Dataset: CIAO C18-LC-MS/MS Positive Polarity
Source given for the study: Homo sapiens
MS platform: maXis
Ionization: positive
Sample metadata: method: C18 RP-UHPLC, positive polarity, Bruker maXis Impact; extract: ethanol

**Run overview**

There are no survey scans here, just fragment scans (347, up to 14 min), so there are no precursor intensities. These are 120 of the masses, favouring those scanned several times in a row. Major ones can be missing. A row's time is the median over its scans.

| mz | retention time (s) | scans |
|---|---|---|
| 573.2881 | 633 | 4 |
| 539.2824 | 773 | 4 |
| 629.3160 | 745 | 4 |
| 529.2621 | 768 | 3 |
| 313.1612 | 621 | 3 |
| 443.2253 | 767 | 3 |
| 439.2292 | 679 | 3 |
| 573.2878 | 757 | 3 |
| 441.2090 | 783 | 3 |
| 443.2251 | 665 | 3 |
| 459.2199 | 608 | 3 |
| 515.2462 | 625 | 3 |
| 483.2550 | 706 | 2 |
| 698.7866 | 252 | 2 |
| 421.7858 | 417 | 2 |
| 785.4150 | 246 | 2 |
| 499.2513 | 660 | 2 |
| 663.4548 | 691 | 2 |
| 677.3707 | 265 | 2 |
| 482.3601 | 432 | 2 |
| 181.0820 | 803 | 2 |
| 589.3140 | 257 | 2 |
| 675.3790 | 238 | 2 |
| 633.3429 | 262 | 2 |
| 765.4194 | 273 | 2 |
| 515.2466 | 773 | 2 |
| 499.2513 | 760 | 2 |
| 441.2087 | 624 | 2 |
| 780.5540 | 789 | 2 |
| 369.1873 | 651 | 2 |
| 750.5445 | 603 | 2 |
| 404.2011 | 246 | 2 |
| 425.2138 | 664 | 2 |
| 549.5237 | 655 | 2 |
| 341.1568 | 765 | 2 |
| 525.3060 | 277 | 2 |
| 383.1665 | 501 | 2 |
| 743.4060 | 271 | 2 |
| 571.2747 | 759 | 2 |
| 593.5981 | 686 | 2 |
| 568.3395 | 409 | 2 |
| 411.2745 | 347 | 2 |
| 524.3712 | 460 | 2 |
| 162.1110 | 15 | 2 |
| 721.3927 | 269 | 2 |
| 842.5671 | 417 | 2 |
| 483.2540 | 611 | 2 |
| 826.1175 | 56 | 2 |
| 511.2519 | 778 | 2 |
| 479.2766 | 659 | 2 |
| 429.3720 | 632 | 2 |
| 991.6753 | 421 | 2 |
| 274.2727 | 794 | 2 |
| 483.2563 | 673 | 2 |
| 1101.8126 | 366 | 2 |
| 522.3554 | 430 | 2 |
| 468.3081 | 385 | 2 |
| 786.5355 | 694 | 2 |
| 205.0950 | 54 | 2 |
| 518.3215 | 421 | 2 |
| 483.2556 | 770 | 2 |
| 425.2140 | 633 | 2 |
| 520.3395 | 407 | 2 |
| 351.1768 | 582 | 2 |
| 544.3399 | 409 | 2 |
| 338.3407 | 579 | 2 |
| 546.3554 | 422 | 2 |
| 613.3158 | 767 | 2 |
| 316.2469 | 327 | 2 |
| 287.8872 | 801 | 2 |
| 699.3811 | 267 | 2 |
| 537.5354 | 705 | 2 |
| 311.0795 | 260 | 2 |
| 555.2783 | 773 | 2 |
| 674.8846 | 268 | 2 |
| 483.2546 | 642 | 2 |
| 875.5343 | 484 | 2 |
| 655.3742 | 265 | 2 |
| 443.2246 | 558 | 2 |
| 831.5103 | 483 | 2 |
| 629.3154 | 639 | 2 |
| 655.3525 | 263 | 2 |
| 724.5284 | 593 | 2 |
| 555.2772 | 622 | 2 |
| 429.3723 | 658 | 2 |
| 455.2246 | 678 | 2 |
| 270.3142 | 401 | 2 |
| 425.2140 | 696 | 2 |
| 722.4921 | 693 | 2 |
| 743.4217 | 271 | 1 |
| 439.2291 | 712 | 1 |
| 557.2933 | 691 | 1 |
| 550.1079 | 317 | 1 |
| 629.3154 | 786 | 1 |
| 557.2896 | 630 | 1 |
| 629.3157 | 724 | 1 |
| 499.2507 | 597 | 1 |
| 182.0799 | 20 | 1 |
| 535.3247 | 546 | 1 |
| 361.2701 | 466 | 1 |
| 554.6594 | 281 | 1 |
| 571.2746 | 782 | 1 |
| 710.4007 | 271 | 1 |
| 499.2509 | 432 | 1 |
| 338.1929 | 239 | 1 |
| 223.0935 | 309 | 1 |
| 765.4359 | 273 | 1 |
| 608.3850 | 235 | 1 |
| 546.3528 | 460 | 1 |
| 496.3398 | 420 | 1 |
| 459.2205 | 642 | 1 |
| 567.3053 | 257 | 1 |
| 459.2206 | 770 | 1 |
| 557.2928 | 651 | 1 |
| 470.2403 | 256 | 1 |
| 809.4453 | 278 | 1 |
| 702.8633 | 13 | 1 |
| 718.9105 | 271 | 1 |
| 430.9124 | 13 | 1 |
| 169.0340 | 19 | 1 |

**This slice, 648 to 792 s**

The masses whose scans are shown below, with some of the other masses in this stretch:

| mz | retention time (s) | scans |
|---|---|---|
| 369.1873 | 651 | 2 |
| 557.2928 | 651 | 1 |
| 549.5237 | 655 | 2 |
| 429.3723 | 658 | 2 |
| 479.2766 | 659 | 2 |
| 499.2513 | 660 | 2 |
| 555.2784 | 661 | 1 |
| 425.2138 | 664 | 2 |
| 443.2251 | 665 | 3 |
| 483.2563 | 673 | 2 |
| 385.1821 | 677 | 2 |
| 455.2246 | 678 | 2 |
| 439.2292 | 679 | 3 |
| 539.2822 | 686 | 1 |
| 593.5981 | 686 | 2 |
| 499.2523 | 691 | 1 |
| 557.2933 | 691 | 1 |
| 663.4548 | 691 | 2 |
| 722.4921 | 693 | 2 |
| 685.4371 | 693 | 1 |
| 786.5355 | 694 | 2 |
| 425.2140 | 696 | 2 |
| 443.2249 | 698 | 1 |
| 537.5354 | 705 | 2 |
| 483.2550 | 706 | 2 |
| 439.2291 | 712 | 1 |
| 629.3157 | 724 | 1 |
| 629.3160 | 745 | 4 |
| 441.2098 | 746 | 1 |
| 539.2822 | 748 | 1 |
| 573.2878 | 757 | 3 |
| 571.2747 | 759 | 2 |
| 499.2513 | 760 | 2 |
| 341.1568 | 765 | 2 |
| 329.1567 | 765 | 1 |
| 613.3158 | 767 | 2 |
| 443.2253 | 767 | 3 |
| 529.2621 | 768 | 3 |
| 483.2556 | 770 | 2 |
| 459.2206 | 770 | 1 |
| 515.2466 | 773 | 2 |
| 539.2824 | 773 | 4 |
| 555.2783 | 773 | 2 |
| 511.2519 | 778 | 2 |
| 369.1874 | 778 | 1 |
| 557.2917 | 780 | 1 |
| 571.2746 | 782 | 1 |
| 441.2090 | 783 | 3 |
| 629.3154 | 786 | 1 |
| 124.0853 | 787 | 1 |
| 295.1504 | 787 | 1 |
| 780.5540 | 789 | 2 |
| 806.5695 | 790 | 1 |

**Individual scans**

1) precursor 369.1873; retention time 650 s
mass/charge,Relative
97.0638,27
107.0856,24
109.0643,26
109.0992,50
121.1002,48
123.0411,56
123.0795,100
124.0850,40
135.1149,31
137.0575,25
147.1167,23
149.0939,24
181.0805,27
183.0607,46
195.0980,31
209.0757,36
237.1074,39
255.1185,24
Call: Tentative composition C17H30NaO7+. Another ion of the same compound would help confirm this. Estimated probability 0.69.
Peak assignments: 183.0607 = C7H12NaO4+; 147.1167 = C11H15+; 135.1149 = C10H15+; 121.1002 = C9H13+; 109.0643 = C7H9O+; 107.0856 = C8H11+; 97.0638 = C6H9O+

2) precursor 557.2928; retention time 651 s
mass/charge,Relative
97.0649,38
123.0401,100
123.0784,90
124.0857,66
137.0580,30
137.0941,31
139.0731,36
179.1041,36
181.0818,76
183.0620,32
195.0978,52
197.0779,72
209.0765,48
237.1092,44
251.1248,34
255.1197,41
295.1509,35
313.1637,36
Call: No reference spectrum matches. Tentative formulas, best first: C26H46NaO11+ 0.14.

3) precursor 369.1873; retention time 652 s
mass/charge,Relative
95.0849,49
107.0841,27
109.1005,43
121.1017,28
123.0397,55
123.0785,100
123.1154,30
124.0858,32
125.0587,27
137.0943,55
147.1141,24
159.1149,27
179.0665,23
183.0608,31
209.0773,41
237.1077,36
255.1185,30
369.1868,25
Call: Tentative composition C17H30NaO7+. Another ion of the same compound would help confirm this. Estimated probability 0.79.
Peak assignments: 369.1868 = C17H30NaO7+ (precursor); 183.0608 = C7H12NaO4+; 159.1149 = C12H15+; 137.0943 = C9H13O+; 125.0587 = C7H9O2+; 123.1154 = C9H15+; 109.1005 = C8H13+; 107.0841 = C8H11+; 95.0849 = C7H11+

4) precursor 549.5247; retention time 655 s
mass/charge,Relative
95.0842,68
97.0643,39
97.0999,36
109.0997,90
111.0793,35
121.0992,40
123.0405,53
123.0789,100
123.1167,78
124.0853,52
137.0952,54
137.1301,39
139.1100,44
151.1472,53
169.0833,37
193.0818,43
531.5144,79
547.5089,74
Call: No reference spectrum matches. No confident formula. Small ions: 151.1472 C11H19+, 123.1167 C9H15+, 97.0999 C7H13+.

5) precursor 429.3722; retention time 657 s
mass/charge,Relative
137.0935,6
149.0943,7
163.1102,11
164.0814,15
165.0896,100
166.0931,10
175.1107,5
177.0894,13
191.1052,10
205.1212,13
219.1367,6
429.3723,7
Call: C29H49O2+; most likely C29H48O2 as [M+H]+. No structure assigned. Estimated probability 0.74.
Peak assignments: 429.3723 = C29H49O2+ (precursor); 219.1367 = C14H19O2+; 205.1212 = C13H17O2+; 191.1052 = C12H15O2+; 177.0894 = C11H13O2+; 175.1107 = C12H15O+; 165.0896 = C10H13O2+; 163.1102 = C11H15O+; 149.0943 = C10H13O+; 137.0935 = C9H13O+

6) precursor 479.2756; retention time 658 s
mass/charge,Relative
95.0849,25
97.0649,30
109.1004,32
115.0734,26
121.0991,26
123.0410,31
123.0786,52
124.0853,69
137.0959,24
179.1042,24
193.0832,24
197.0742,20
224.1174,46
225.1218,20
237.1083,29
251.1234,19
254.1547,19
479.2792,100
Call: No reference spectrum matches. Tentative formulas, best first: C25H39N2O7+ 0.13. Small ions: 109.1004 C8H13+, 95.0849 C7H11+.

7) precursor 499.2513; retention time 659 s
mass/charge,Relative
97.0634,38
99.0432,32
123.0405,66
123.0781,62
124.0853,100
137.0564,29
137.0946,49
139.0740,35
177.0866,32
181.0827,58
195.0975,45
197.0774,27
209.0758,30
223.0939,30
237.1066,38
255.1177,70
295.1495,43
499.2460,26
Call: Tentative composition C23H40NaO10+. Estimated probability 0.56.
Peak assignments: 499.2460 = C23H40NaO10+ (precursor); 177.0866 = C9H14NaO2+; 139.0740 = C8H11O2+; 137.0946 = C9H13O+; 99.0432 = C5H7O2+; 97.0634 = C6H9O+

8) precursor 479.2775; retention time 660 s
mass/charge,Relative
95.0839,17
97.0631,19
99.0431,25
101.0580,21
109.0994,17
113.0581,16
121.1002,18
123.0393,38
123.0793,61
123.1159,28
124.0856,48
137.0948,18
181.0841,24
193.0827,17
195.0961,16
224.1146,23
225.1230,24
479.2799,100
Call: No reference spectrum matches. No confident formula. Small ions: 123.1159 C9H15+, 121.1002 C9H13+.

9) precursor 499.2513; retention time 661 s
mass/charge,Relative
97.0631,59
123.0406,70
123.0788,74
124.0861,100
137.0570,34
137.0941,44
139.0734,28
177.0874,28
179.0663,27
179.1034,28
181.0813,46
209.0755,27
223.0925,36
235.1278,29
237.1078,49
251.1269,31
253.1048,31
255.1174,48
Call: Tentative composition C23H40NaO10+. Estimated probability 0.56.
Peak assignments: 253.1048 = C13H17O5+; 251.1269 = C14H19O4+; 235.1278 = C12H20NaO3+; 179.0663 = C8H12NaO3+; 139.0734 = C8H11O2+; 137.0941 = C9H13O+

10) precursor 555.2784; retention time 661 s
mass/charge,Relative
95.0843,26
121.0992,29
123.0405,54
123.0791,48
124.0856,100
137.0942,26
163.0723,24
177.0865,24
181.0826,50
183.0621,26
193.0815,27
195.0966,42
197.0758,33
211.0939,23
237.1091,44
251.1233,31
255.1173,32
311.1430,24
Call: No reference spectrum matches. Tentative formulas, best first: C26H44NaO11+ 0.11.

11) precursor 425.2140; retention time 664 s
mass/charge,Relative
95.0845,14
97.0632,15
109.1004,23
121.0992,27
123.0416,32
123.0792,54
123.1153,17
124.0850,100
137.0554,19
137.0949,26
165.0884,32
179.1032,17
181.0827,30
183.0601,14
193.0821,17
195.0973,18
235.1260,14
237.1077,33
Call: C20H34NaO8+; most likely C20H34O8 as [M+Na]+. No structure assigned. This scan alone may not settle the call. Estimated probability 0.86.
Peak assignments: 235.1260 = C12H20NaO3+; 183.0601 = C7H12NaO4+; 137.0949 = C9H13O+; 123.1153 = C9H15+; 109.1004 = C8H13+; 97.0632 = C6H9O+; 95.0845 = C7H11+

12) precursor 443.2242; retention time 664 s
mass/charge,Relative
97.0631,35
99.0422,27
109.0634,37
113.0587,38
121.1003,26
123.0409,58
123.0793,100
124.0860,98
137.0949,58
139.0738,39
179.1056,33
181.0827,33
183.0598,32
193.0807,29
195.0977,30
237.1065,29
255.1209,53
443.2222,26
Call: Tentative composition C20H36NaO9+. This scan alone may not settle the call. Estimated probability 0.72.
Peak assignments: 443.2222 = C20H36NaO9+ (precursor); 193.0807 = C9H14NaO3+; 183.0598 = C7H12NaO4+; 179.1056 = C11H15O2+; 139.0738 = C8H11O2+; 137.0949 = C9H13O+; 121.1003 = C9H13+; 113.0587 = C6H9O2+; 109.0634 = C7H9O+

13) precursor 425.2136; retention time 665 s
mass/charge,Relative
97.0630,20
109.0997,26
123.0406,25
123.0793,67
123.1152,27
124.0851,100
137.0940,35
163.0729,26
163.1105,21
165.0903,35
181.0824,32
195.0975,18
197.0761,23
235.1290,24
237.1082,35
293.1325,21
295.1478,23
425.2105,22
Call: C20H34NaO8+; most likely C20H34O8 as [M+Na]+. No structure assigned. This scan alone may not settle the call. Estimated probability 0.85.
Peak assignments: 425.2105 = C20H34NaO8+ (precursor); 293.1325 = C14H22NaO5+; 165.0903 = C10H13O2+; 163.1105 = C11H15O+; 123.1152 = C9H15+; 109.0997 = C8H13+

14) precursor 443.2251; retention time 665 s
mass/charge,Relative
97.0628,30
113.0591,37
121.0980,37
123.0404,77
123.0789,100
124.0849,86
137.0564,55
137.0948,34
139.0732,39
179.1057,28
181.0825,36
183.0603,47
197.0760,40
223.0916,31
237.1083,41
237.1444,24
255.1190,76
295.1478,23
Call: Tentative composition C20H36NaO9+. This scan alone may not settle the call. Estimated probability 0.72.
Peak assignments: 295.1478 = C14H24NaO5+; 183.0603 = C7H12NaO4+; 179.1057 = C11H15O2+; 137.0948 = C9H13O+; 113.0591 = C6H9O2+

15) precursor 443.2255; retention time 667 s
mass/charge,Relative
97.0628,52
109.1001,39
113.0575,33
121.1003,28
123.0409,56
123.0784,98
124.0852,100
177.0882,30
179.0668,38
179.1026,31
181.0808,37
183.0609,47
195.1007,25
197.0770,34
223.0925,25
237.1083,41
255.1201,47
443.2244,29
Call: Tentative composition C20H36NaO9+. This scan alone may not settle the call. Estimated probability 0.72.
Peak assignments: 443.2244 = C20H36NaO9+ (precursor); 183.0609 = C7H12NaO4+; 179.1026 = C9H16NaO2+; 121.1003 = C9H13+; 109.1001 = C8H13+

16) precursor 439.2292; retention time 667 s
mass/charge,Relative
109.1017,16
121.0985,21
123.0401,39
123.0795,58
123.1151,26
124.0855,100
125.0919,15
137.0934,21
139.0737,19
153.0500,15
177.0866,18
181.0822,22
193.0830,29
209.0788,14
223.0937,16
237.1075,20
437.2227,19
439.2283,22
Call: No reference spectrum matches. Tentative formulas, best first: C21H36NaO8+ 0.15. Small ions: 109.1017 C8H13+.

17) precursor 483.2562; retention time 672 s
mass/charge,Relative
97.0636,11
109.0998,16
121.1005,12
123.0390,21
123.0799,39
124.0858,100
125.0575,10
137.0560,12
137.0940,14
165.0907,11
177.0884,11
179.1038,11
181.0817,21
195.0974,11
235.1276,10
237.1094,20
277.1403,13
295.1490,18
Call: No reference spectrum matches. Tentative formulas, best first: C23H40NaO9+ 0.16. Small ions: 121.1005 C9H13+.

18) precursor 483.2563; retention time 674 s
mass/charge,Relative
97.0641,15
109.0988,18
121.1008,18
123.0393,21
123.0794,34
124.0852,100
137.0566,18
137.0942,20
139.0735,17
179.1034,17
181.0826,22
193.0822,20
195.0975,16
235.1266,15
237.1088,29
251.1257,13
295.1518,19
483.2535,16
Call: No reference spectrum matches. Tentative formulas, best first: C23H40NaO9+ 0.16. Small ions: 121.1008 C9H13+.

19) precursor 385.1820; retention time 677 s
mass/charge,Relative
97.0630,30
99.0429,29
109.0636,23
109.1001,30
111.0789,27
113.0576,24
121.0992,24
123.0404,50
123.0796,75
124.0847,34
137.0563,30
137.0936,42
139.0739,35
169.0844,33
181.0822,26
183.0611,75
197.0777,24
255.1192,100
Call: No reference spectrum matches. Tentative formulas, best first: C17H30NaO8+ 0.14.

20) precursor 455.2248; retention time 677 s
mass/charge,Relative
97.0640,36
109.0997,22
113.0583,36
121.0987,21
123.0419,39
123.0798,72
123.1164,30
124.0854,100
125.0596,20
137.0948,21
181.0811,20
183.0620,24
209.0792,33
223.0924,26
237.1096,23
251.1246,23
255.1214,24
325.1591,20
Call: Tentative composition C21H36NaO9+. The call may need more than this one scan. Estimated probability 0.61.
Peak assignments: 137.0948 = C9H13O+; 125.0596 = C7H9O2+; 123.1164 = C9H15+; 113.0583 = C6H9O2+; 109.0997 = C8H13+; 97.0640 = C6H9O+

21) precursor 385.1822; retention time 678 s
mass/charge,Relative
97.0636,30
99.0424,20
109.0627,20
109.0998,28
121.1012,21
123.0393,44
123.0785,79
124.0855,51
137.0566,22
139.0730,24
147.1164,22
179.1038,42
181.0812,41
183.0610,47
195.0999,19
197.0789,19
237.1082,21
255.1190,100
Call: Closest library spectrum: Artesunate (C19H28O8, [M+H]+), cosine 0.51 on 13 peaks; too weak to name it. Tentative formulas, best first: C17H30NaO8+ 0.18. Small ions: 121.1012 C9H13+.

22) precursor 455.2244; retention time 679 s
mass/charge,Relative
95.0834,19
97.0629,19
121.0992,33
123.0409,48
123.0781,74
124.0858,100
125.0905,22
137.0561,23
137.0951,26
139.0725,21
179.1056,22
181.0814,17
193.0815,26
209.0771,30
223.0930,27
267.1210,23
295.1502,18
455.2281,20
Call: Tentative composition C21H36NaO9+. The call may need more than this one scan. Estimated probability 0.64.
Peak assignments: 267.1210 = C14H19O5+; 193.0815 = C9H14NaO3+; 179.1056 = C11H15O2+; 137.0951 = C9H13O+

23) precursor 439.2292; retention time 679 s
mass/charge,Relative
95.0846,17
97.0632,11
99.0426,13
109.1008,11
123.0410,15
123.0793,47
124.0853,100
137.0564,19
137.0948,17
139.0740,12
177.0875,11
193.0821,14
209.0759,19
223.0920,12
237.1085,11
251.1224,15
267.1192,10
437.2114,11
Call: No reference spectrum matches. Tentative formulas, best first: C21H36NaO8+ 0.14. Small ions: 109.1008 C8H13+.

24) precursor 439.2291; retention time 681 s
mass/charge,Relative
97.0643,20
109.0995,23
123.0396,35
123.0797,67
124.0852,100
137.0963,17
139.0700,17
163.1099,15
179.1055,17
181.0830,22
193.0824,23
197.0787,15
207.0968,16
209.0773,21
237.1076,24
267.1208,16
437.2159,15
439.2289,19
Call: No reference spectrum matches. Tentative formulas, best first: C21H36NaO8+ 0.10. Small ions: 137.0963 C9H13O+.

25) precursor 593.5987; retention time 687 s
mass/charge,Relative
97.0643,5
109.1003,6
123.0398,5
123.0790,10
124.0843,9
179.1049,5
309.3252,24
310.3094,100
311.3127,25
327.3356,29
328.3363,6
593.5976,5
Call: Likely CCCCCCCCCCCCCCCCCC(=O)NCCNC(=O)CCCCCCCCCCCCCCCCC or a close isomer (C38H76N2O2, [M+H]+). Estimated probability 0.71. Likely class: Fatty Acyls.
Peak assignments: 593.5976 = C38H77N2O2+ (precursor); 327.3356 = C20H43N2O+; 310.3094 = C20H40NO+; 309.3252 = C20H41N2+; 179.1049 = C11H15O2+; 109.1003 = C8H13+; 97.0643 = C6H9O+

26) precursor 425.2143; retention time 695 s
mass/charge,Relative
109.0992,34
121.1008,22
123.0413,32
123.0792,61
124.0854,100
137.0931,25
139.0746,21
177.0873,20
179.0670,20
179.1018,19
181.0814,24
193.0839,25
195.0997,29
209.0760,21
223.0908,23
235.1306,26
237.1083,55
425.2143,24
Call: C20H34NaO8+; most likely C20H34O8 as [M+Na]+. No structure assigned. This scan alone may not settle the call. Estimated probability 0.83.
Peak assignments: 425.2143 = C20H34NaO8+ (precursor); 193.0839 = C11H13O3+; 179.1018 = C9H16NaO2+; 177.0873 = C9H14NaO2+; 139.0746 = C8H11O2+; 121.1008 = C9H13+

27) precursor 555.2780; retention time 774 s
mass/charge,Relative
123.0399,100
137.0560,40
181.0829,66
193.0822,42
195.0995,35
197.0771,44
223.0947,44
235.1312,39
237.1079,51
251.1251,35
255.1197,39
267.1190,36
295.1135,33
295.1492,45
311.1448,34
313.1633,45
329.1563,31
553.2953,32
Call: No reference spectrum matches. Tentative formulas, best first: C26H44NaO11+ 0.10.

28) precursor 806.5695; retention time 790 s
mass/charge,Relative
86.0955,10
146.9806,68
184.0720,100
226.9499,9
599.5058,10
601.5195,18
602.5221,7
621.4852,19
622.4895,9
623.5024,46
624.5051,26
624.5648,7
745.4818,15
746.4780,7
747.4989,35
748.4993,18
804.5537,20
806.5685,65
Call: C46H81NO8P+; most likely C46H80NO8P as [M+H]+. No structure assigned. Estimated probability 0.76. Likely class: Glycerophospholipids.
Peak assignments: 806.5685 = C46H81NO8P+ (precursor); 624.5648 = C42H74NO2+; 623.5024 = C41H67O4+; 86.0955 = C5H12N+

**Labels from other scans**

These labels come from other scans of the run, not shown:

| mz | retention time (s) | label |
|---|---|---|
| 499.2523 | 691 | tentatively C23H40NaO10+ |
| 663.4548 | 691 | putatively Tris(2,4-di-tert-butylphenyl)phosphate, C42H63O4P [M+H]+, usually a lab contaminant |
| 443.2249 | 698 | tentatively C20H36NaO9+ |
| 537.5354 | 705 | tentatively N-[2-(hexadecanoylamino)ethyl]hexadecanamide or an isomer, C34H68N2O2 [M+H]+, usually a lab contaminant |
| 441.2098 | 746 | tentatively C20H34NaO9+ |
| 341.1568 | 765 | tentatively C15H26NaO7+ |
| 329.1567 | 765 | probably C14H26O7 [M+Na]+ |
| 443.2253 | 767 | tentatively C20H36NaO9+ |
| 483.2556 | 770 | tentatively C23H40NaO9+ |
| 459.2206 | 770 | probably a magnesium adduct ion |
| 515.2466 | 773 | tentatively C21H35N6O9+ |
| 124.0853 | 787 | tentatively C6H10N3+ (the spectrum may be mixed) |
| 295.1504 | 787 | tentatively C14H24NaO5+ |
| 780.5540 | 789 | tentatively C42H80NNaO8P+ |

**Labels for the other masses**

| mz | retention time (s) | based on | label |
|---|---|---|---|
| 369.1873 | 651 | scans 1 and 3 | tentatively C17H30NaO7+ |
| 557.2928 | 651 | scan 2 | unknown |
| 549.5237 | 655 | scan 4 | unknown |
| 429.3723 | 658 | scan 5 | probably C29H48O2 [M+H]+ |
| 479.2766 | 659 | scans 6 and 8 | unknown |
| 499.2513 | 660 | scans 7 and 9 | tentatively C23H40NaO10+ |
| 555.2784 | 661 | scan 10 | unknown |
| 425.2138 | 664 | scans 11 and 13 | probably C20H34O8 [M+Na]+ |
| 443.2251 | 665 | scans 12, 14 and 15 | tentatively C20H36NaO9+ |
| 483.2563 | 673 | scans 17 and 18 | unknown |
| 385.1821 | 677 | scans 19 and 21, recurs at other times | unknown (perhaps background, or a peak's tail) |
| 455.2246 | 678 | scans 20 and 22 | tentatively C21H36NaO9+ |
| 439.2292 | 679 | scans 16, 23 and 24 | unknown |
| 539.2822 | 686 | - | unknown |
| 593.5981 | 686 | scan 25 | likely CCCCCCCCCCCCCCCCCC(=O)NCCNC(=O)CCCCCCCCCCCCCCCCC or an isomer, C38H76N2O2 [M+H]+, usually a lab contaminant |
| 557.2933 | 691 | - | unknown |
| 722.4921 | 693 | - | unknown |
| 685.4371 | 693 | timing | probably [M+Na]+ of the molecule that gives 663.4548 (putatively Tris(2,4-di-tert-butylphenyl)phosphate), usually a lab contaminant |
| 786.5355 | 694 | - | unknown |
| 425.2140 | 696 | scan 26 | probably C20H34O8 [M+Na]+ |
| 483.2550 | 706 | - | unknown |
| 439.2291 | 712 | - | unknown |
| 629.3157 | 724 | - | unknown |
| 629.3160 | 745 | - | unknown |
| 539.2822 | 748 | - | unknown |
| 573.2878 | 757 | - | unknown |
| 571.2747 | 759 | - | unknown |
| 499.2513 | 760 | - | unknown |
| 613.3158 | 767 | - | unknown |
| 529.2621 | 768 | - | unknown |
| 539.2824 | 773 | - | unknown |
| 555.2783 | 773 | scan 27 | unknown |
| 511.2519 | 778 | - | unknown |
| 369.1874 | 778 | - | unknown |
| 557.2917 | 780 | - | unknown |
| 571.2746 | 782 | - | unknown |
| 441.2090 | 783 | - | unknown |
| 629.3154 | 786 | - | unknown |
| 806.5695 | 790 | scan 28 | probably C46H80NO8P [M+H]+ |

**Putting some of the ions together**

- At 691 s, 2 masses probably come from one molecule, putatively Tris(2,4-di-tert-butylphenyl)phosphate (C42H63O4P), usually a lab contaminant: 663.4548 [M+H]+ and 685.4371 [M+Na]+.